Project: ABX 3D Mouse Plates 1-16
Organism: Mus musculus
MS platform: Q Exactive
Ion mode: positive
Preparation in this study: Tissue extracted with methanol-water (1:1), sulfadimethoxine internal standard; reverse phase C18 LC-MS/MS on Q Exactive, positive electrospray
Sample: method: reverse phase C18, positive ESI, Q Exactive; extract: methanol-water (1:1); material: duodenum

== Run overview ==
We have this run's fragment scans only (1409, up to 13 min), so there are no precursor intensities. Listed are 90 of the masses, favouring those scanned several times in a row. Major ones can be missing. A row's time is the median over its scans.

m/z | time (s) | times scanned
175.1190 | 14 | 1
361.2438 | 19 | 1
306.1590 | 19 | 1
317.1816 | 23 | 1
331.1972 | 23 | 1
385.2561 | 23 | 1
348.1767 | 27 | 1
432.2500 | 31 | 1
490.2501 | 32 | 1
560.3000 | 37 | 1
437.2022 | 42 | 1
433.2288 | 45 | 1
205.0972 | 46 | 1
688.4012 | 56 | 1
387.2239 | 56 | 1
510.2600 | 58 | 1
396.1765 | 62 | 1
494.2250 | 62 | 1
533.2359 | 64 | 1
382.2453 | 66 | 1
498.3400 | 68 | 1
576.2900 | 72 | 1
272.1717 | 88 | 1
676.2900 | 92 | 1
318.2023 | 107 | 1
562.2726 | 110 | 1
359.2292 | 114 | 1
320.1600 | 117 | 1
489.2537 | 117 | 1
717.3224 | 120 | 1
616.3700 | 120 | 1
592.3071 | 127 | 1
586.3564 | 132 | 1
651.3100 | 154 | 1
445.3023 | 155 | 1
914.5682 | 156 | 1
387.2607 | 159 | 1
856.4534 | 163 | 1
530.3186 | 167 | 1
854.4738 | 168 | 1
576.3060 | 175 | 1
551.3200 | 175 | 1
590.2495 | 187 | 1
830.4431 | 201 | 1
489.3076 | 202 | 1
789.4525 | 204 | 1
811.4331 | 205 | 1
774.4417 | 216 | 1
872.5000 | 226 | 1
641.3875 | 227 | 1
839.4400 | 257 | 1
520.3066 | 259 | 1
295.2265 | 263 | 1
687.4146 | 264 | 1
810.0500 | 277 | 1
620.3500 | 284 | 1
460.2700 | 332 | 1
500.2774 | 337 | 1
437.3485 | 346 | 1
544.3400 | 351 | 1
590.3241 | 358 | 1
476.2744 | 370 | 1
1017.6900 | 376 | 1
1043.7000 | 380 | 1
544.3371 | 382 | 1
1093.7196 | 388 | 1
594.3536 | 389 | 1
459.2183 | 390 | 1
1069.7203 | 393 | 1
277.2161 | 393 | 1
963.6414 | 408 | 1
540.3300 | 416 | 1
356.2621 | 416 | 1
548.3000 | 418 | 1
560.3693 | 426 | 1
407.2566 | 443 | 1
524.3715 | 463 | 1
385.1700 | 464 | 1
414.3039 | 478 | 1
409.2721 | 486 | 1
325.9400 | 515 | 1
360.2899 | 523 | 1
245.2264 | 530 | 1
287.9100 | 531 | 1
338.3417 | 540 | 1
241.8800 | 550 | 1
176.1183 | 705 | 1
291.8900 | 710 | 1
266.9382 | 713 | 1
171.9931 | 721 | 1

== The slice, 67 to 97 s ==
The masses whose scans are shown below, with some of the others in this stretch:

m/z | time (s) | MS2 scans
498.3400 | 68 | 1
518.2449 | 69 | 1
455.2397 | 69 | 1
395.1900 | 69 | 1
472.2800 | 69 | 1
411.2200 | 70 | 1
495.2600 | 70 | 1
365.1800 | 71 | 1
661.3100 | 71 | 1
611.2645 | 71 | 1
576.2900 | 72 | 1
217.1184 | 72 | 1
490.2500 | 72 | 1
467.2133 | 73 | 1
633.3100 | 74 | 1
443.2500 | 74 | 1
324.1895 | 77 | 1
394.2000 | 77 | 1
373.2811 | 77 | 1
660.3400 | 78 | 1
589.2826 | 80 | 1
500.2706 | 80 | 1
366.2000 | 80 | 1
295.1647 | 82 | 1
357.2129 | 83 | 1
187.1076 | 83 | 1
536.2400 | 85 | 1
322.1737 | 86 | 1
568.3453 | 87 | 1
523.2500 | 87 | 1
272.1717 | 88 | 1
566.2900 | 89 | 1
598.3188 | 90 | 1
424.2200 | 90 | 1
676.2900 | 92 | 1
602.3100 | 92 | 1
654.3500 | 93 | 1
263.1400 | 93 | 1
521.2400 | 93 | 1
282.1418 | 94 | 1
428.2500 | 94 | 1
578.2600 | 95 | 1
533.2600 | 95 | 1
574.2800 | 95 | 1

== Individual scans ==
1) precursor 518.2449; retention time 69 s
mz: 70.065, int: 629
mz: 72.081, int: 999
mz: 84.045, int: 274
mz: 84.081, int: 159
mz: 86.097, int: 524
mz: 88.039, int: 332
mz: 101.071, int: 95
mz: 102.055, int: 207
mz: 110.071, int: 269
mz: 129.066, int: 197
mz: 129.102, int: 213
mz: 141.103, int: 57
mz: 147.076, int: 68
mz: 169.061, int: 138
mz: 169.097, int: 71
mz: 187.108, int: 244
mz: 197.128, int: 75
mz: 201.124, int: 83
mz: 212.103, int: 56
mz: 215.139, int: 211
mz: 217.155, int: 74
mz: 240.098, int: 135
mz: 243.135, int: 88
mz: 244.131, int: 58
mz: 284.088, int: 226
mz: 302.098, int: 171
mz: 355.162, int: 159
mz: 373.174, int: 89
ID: C21H36N5O10+; most likely C21H35N5O10 as [M+H]+. No structure assigned.
Peak assignments: 70.065 C4H8N+; 72.081 C4H10N+; 84.045 C4H6NO+; 84.081 C5H10N+; 86.097 C5H12N+; 88.039 C3H6NO2+; 101.071 C4H9N2O+; 102.055 C4H8NO2+; 110.071 C5H8N3+; 129.066 C5H9N2O2+; 141.103 C7H13N2O+; 147.076 C5H11N2O3+; 169.061 C7H9N2O3+; 169.097 C8H13N2O2+; 187.108 C8H15N2O3+; 197.128 C10H17N2O2+; 201.124 C9H17N2O3+; 212.103 C9H14N3O3+; 215.139 C10H19N2O3+; 217.155 C10H21N2O3+; 240.098 C10H14N3O4+; 243.135 C11H19N2O4+; 284.088 C11H14N3O6+; 302.098 C11H16N3O7+; 355.162 C15H23N4O6+

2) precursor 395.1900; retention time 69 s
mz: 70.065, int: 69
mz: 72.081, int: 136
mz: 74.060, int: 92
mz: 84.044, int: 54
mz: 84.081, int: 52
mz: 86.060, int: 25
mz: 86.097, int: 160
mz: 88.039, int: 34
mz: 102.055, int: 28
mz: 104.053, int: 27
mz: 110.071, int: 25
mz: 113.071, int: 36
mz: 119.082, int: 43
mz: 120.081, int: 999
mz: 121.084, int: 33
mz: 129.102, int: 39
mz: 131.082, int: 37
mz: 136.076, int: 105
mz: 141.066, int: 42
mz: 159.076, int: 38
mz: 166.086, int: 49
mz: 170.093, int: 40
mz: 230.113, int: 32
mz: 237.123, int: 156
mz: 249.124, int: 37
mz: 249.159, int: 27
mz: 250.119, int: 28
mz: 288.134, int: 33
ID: Tentative composition C16H28N4NaO6+. This ion alone may not settle the call.
Peak assignments: 70.065 C4H8N+; 72.081 C4H10N+; 74.060 C3H8NO+; 84.044 C4H6NO+; 84.081 C5H10N+; 86.097 C5H12N+; 119.082 C4H11N2O2+; 120.081 C8H10N+; 136.076 C8H10NO+; 141.066 C6H9N2O2+; 166.086 C9H12NO2+; 237.123 C12H17N2O3+

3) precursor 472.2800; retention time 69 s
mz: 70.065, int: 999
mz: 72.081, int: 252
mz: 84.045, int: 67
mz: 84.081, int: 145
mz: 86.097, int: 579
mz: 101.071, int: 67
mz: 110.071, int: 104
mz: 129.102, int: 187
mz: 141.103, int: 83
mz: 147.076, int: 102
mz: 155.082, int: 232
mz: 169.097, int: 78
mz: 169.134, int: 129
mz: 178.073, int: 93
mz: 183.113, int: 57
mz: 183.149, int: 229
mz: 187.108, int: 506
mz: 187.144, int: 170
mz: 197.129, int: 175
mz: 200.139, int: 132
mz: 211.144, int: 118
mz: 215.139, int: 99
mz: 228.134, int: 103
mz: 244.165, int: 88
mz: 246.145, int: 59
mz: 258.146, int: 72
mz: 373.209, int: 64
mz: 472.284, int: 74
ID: Fragments with one fitting formula: 169.134 C9H17N2O+, 169.097 C8H13N2O2+, 155.082 C7H11N2O2+, 147.076 C5H11N2O3+, 141.103 C7H13N2O+, 110.071 C5H8N3+, 101.071 C4H9N2O+, 86.097 C5H12N+, 84.081 C5H10N+, 84.045 C4H6NO+, 72.081 C4H10N+, 70.065 C4H8N+. Commonly read as 86.097 (leucine or isoleucine immonium), 70.065 (proline immonium), though other structures fit. Formula candidates: C26H38N3O5+, score 0.40.

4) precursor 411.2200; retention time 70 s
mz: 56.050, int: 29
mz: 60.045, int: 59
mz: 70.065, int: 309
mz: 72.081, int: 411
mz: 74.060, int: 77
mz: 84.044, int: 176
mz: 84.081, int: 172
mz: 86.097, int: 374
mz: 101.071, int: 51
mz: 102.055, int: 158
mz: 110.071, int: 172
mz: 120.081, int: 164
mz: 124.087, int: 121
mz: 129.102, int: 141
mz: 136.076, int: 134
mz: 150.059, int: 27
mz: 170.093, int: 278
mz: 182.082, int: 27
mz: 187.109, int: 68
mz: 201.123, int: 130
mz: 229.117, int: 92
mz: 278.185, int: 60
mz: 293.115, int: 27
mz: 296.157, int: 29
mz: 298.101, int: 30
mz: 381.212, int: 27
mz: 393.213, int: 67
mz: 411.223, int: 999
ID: C17H32N4NaO6+; most likely C17H32N4O6 as [M+Na]+. No structure assigned. A better scan would help confirm this.
Peak assignments: 56.050 C3H6N+; 60.045 C2H6NO+; 70.065 C4H8N+; 72.081 C4H10N+; 74.060 C3H8NO+; 84.044 C4H6NO+; 84.081 C5H10N+; 86.097 C5H12N+; 101.071 C4H9N2O+; 102.055 C4H8NO2+; 110.071 C5H8N3+; 120.081 C8H10N+; 124.087 C6H10N3+; 136.076 C8H10NO+; 170.093 C7H12N3O2+; 182.082 C9H12NO3+; 187.109 C11H16NaO+; 201.123 C9H17N2O3+; 278.185 C13H25N3NaO2+; 296.157 C12H23N3NaO4+; 298.101 C10H17N3NaO6+; 381.212 C16H30N4NaO5+ loss of CH2O; 411.223 C17H32N4NaO6+ (precursor)

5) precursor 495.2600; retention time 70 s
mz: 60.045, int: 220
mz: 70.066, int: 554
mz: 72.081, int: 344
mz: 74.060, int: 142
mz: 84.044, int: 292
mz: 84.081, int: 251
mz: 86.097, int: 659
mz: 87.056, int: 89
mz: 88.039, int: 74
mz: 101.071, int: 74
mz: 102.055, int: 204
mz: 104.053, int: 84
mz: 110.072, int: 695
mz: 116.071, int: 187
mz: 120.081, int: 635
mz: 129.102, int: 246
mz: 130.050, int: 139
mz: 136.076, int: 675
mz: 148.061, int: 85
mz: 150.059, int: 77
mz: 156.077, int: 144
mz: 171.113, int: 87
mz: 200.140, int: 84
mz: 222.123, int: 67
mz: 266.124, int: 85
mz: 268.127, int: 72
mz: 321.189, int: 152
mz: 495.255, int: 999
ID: Fragments with one fitting formula: 171.113 C8H15N2O2+, 156.077 C6H10N3O2+, 136.076 C8H10NO+, 130.050 C5H8NO3+, 120.081 C8H10N+, 116.071 C5H10NO2+, 110.072 C5H8N3+, 102.055 C4H8NO2+, 101.071 C4H9N2O+, 88.039 C3H6NO2+, 87.056 C3H7N2O+, 86.097 C5H12N+, 84.081 C5H10N+, 84.044 C4H6NO+, 74.060 C3H8NO+, 72.081 C4H10N+, 70.066 C4H8N+, 60.045 C2H6NO+. Commonly read as 136.076 (tyrosine immonium), 120.081 (phenylalanine immonium), 110.072 (histidine immonium), though other structures fit. Formula candidates: C27H35N4O5+, score 0.21.

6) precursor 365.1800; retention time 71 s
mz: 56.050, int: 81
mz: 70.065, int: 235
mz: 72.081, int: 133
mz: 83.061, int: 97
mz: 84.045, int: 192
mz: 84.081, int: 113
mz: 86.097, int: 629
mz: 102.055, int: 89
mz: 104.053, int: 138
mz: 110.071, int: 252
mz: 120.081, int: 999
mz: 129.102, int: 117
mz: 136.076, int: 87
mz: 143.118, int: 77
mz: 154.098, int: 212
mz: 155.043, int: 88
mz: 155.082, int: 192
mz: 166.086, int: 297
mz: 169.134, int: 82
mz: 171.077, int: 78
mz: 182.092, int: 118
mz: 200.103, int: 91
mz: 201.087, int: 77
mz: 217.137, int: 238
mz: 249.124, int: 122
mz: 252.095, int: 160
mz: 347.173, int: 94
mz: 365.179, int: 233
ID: Fragments with one fitting formula: 171.077 C7H11N2O3+, 169.134 C9H17N2O+, 155.082 C7H11N2O2+, 154.098 C7H12N3O+, 143.118 C7H15N2O+, 136.076 C8H10NO+, 120.081 C8H10N+, 110.071 C5H8N3+, 102.055 C4H8NO2+, 86.097 C5H12N+, 84.081 C5H10N+, 84.045 C4H6NO+, 83.061 C4H7N2+, 72.081 C4H10N+, 70.065 C4H8N+, 56.050 C3H6N+. Commonly read as 120.081 (phenylalanine immonium), 110.071 (histidine immonium), 86.097 (leucine or isoleucine immonium), though other structures fit. Formula candidates: C15H26N4NaO5+, score 0.08.

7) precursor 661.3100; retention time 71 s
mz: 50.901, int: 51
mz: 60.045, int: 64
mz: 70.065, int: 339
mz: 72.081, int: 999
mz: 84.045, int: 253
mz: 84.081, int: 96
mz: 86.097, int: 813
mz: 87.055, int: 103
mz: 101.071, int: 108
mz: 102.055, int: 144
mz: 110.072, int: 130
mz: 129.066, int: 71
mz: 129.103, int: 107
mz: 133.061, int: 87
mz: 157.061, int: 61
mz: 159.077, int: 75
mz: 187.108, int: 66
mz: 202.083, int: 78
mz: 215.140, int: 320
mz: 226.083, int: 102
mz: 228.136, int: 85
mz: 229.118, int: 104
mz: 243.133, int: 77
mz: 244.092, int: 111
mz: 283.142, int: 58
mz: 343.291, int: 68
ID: Fragments with one fitting formula: 159.077 C6H11N2O3+, 157.061 C6H9N2O3+, 129.066 C5H9N2O2+, 110.072 C5H8N3+, 102.055 C4H8NO2+, 101.071 C4H9N2O+, 87.055 C3H7N2O+, 86.097 C5H12N+, 84.081 C5H10N+, 84.045 C4H6NO+, 72.081 C4H10N+, 70.065 C4H8N+, 60.045 C2H6NO+. Commonly read as 86.097 (leucine or isoleucine immonium), 84.045 (glutamate or glutamine fragment), 70.065 (proline immonium), though other structures fit.

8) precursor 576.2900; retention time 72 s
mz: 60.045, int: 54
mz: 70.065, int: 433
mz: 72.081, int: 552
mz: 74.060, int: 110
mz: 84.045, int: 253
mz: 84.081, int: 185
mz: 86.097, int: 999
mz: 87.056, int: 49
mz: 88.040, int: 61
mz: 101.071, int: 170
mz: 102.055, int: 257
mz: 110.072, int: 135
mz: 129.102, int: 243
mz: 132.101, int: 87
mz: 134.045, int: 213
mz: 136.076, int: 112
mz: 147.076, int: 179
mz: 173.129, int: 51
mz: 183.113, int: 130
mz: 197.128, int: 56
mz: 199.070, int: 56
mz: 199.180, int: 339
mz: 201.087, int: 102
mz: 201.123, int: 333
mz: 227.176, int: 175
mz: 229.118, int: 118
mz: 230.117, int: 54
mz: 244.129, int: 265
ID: C24H42N5O11+; most likely C24H41N5O11 as [M+H]+. No structure assigned.
Peak assignments: 60.045 C2H6NO+; 70.065 C4H8N+; 72.081 C4H10N+; 74.060 C3H8NO+; 84.045 C4H6NO+; 84.081 C5H10N+; 86.097 C5H12N+; 87.056 C3H7N2O+; 88.040 C3H6NO2+; 101.071 C4H9N2O+; 102.055 C4H8NO2+; 110.072 C5H8N3+; 132.101 C6H14NO2+; 134.045 C4H8NO4+; 136.076 C8H10NO+; 147.076 C5H11N2O3+; 173.129 C8H17N2O2+; 183.113 C9H15N2O2+; 199.180 C11H23N2O+; 201.087 C8H13N2O4+; 201.123 C9H17N2O3+; 227.176 C12H23N2O2+; 229.118 C10H17N2O4+; 244.129 C10H18N3O4+

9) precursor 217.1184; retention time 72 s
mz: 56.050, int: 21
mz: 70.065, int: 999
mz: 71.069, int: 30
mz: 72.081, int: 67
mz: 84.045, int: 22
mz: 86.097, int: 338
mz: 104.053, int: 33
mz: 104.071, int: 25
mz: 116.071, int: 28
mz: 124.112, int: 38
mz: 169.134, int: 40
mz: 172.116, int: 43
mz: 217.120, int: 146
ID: Likely prolylthreonine, CC(O)C(NC(=O)C1CCCN1)C(=O)O or a close isomer (C9H16N2O4, [M+H]+).
Peak assignments: 70.065 C4H8N+; 72.081 C4H10N+; 86.097 C5H12N+; 217.120 C9H17N2O4+ (precursor)

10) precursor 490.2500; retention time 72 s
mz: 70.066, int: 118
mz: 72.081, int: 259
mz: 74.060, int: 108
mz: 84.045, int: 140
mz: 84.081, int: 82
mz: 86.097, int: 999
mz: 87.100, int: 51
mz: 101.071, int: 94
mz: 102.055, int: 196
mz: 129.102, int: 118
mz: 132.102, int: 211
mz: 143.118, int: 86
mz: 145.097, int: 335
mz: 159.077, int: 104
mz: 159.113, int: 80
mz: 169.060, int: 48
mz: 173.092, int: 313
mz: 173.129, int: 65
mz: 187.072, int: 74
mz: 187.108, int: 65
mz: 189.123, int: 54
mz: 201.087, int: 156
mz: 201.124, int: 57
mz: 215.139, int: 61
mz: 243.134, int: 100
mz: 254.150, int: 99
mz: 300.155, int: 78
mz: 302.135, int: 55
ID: Tentative composition C20H36N5O9+. This ion alone may not settle the call.
Peak assignments: 70.066 C4H8N+; 72.081 C4H10N+; 74.060 C3H8NO+; 84.045 C4H6NO+; 84.081 C5H10N+; 86.097 C5H12N+; 101.071 C4H9N2O+; 102.055 C4H8NO2+; 132.102 C6H14NO2+; 143.118 C7H15N2O+; 145.097 C6H13N2O2+; 159.077 C6H11N2O3+; 159.113 C7H15N2O2+; 169.060 C7H9N2O3+; 173.092 C7H13N2O3+; 173.129 C8H17N2O2+; 187.072 C7H11N2O4+; 187.108 C8H15N2O3+; 189.123 C8H17N2O3+; 201.087 C8H13N2O4+; 201.124 C9H17N2O3+; 215.139 C10H19N2O3+; 243.134 C11H19N2O4+; 254.150 C12H20N3O3+; 300.155 C13H22N3O5+; 302.135 C12H20N3O6+

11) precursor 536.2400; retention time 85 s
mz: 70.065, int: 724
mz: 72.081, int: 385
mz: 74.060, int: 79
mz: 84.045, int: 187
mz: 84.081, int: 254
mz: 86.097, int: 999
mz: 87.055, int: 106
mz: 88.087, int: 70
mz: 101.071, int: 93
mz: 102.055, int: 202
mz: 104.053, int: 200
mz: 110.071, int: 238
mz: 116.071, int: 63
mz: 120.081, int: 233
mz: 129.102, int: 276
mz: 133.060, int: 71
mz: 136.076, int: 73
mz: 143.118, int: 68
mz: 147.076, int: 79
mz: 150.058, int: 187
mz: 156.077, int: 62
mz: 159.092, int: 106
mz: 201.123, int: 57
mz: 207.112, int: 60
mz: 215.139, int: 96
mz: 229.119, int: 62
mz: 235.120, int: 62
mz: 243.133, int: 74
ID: Fragments with one fitting formula: 159.092 C10H11N2+, 156.077 C6H10N3O2+, 147.076 C5H11N2O3+, 136.076 C8H10NO+, 120.081 C8H10N+, 116.071 C5H10NO2+, 110.071 C5H8N3+, 102.055 C4H8NO2+, 101.071 C4H9N2O+, 88.087 C3H10N3+, 87.055 C3H7N2O+, 86.097 C5H12N+, 84.081 C5H10N+, 84.045 C4H6NO+, 74.060 C3H8NO+, 72.081 C4H10N+, 70.065 C4H8N+. Commonly read as 120.081 (phenylalanine immonium), 110.071 (histidine immonium), 86.097 (leucine or isoleucine immonium), though other structures fit.

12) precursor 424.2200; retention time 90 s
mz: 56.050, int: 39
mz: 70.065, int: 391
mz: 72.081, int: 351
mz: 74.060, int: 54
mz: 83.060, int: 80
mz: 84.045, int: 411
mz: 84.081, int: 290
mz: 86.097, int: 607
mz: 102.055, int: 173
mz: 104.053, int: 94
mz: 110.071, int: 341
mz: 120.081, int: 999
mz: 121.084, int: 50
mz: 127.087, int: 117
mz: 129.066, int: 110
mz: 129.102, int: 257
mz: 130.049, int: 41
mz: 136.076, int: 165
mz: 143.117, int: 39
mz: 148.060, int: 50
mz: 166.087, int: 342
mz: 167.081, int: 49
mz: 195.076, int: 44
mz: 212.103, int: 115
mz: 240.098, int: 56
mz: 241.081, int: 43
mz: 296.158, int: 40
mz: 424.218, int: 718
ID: Fragments with one fitting formula: 136.076 C8H10NO+, 129.066 C5H9N2O2+, 127.087 C6H11N2O+, 120.081 C8H10N+, 110.071 C5H8N3+, 102.055 C4H8NO2+, 86.097 C5H12N+, 84.081 C5H10N+, 84.045 C4H6NO+, 83.060 C4H7N2+, 74.060 C3H8NO+, 72.081 C4H10N+, 70.065 C4H8N+. Commonly read as 136.076 (tyrosine immonium), 120.081 (phenylalanine immonium), 110.071 (histidine immonium), though other structures fit.

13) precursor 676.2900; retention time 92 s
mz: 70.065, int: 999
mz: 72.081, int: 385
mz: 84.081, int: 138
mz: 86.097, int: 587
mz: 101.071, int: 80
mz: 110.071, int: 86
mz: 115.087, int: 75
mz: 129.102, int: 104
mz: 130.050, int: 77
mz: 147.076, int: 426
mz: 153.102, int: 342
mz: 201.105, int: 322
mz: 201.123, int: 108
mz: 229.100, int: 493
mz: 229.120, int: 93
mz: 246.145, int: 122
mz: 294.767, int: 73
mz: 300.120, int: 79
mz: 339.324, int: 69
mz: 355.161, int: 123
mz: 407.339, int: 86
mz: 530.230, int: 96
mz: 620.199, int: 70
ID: Fragments with one fitting formula: 153.102 C8H13N2O+, 147.076 C5H11N2O3+, 130.050 C5H8NO3+, 115.087 C5H11N2O+, 110.071 C5H8N3+, 101.071 C4H9N2O+, 86.097 C5H12N+, 84.081 C5H10N+, 72.081 C4H10N+, 70.065 C4H8N+. Commonly read as 86.097 (leucine or isoleucine immonium), 70.065 (proline immonium), though other structures fit.

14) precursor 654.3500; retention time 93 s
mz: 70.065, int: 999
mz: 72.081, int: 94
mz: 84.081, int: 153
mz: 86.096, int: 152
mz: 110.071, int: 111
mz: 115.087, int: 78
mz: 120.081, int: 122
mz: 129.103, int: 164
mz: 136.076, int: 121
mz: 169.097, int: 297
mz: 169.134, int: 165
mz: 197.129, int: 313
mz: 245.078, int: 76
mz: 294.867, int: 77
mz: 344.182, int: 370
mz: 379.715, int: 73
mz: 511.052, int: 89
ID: Tentative composition C34H48N5O8+.
Peak assignments: 70.065 C4H8N+; 72.081 C4H10N+; 84.081 C5H10N+; 86.096 C5H12N+; 110.071 C5H8N3+; 115.087 C5H11N2O+; 120.081 C8H10N+; 136.076 C8H10NO+; 169.097 C8H13N2O2+; 169.134 C9H17N2O+; 197.129 C10H17N2O2+; 245.078 C9H13N2O6+; 344.182 C15H26N3O6+

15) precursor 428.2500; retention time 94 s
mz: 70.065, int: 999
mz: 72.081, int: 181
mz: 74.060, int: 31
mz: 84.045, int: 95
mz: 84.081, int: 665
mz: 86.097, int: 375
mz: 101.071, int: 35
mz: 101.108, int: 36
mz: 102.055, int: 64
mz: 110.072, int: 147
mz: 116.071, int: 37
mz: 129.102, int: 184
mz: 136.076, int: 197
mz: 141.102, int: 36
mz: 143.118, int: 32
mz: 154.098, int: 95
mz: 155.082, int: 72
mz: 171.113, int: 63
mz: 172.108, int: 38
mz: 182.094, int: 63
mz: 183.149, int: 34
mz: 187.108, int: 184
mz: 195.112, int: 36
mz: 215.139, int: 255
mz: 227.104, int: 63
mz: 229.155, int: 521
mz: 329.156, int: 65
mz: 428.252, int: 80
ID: Formula candidates: C19H34N5O6+, score 0.54. If right, neutral C19H33N5O6, [M+H]+. Under C19H34N5O6+: peaks explained: 229.155 C11H21N2O3+, 227.104 C10H15N2O4+, 215.139 C10H19N2O3+, 187.108 C8H15N2O3+, 171.113 C8H15N2O2+, 155.082 C7H11N2O2+, 154.098 C7H12N3O+, 136.076 C8H10NO+, 110.072 C5H8N3+, 102.055 C4H8NO2+, 86.097 C5H12N+, 84.081 C5H10N+, 84.045 C4H6NO+, 72.081 C4H10N+, 70.065 C4H8N+.

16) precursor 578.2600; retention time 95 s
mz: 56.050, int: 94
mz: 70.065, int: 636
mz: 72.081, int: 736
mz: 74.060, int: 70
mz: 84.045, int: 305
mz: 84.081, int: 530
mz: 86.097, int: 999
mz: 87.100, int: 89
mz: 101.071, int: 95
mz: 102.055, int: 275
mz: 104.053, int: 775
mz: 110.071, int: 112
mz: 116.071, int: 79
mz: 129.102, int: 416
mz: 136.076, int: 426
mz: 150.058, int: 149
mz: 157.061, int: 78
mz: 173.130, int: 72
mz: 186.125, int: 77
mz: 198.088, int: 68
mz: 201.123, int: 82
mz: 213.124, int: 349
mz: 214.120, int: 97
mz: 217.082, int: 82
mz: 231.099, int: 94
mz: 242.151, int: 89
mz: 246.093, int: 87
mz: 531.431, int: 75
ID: Fragments with one fitting formula: 157.061 C6H9N2O3+, 136.076 C8H10NO+, 116.071 C5H10NO2+, 110.071 C5H8N3+, 102.055 C4H8NO2+, 101.071 C4H9N2O+, 86.097 C5H12N+, 84.081 C5H10N+, 84.045 C4H6NO+, 74.060 C3H8NO+, 72.081 C4H10N+, 70.065 C4H8N+, 56.050 C3H6N+. Commonly read as 136.076 (tyrosine immonium), 86.097 (leucine or isoleucine immonium), 84.081 (lysine or pipecolate immonium), though other structures fit.

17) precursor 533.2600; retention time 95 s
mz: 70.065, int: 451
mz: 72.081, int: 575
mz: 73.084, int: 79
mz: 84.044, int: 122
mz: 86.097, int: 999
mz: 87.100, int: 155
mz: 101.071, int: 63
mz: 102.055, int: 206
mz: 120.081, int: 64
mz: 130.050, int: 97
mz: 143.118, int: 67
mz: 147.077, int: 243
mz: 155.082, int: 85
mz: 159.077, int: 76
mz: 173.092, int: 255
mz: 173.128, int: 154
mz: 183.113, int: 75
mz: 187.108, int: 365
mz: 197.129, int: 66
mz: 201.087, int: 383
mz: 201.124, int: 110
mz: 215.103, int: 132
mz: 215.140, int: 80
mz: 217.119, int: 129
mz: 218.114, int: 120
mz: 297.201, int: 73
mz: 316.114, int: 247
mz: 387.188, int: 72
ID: Fragments with one fitting formula: 173.128 C8H17N2O2+, 173.092 C7H13N2O3+, 159.077 C6H11N2O3+, 155.082 C7H11N2O2+, 147.077 C5H11N2O3+, 143.118 C7H15N2O+, 130.050 C5H8NO3+, 120.081 C8H10N+, 102.055 C4H8NO2+, 101.071 C4H9N2O+, 86.097 C5H12N+, 84.044 C4H6NO+, 72.081 C4H10N+, 70.065 C4H8N+. Commonly read as 86.097 (leucine or isoleucine immonium), 70.065 (proline immonium), though other structures fit.

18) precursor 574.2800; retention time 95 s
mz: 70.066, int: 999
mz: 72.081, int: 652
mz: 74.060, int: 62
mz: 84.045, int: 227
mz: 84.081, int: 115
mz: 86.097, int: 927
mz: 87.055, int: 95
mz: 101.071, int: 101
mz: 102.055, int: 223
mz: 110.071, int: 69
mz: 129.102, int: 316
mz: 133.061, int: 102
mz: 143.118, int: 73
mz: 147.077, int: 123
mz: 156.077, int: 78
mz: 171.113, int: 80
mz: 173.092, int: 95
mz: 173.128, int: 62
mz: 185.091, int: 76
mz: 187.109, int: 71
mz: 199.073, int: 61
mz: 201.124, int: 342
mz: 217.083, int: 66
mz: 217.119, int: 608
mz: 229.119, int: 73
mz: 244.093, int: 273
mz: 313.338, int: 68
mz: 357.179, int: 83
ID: Fragments with one fitting formula: 173.092 C7H13N2O3+, 171.113 C8H15N2O2+, 147.077 C5H11N2O3+, 143.118 C7H15N2O+, 110.071 C5H8N3+, 102.055 C4H8NO2+, 101.071 C4H9N2O+, 87.055 C3H7N2O+, 86.097 C5H12N+, 84.081 C5H10N+, 84.045 C4H6NO+, 74.060 C3H8NO+, 72.081 C4H10N+, 70.066 C4H8N+. Commonly read as 86.097 (leucine or isoleucine immonium), 84.045 (glutamate or glutamine fragment), 70.066 (proline immonium), though other structures fit.

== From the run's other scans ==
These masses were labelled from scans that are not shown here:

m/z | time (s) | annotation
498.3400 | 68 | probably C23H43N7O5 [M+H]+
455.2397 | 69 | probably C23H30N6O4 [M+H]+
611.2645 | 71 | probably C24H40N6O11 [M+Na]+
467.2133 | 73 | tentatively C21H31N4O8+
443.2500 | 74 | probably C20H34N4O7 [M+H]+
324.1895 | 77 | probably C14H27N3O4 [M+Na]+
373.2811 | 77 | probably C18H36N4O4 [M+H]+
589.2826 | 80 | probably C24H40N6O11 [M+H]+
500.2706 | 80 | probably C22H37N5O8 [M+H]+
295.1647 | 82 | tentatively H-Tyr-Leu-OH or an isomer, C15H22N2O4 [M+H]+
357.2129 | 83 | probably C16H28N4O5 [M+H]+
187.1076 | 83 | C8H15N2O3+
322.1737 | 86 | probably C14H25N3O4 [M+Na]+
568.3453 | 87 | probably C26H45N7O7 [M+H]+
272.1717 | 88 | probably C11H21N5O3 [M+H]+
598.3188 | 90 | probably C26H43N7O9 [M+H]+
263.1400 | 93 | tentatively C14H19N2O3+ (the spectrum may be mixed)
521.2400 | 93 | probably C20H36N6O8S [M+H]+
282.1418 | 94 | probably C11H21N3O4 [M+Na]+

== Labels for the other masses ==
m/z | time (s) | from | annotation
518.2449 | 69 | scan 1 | probably C21H35N5O10 [M+H]+
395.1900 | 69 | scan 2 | tentatively C16H28N4NaO6+
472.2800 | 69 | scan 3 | unassigned
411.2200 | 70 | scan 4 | probably C17H32N4O6 [M+Na]+
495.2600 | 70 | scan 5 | unassigned
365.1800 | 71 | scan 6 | unassigned
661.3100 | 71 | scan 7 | unassigned
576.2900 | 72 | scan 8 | probably C24H41N5O11 [M+H]+
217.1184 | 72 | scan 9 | likely prolylthreonine or an isomer, C9H16N2O4 [M+H]+
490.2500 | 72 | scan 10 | tentatively C20H36N5O9+
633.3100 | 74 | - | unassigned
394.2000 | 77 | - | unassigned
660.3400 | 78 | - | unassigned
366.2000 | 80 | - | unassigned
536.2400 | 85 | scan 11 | unassigned
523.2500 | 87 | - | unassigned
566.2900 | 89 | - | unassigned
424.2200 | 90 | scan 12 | unassigned
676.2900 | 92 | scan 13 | unassigned
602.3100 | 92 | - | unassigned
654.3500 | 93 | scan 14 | tentatively C34H48N5O8+
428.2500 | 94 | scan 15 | unassigned
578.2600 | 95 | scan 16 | unassigned
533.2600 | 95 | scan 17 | unassigned
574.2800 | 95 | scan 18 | unassigned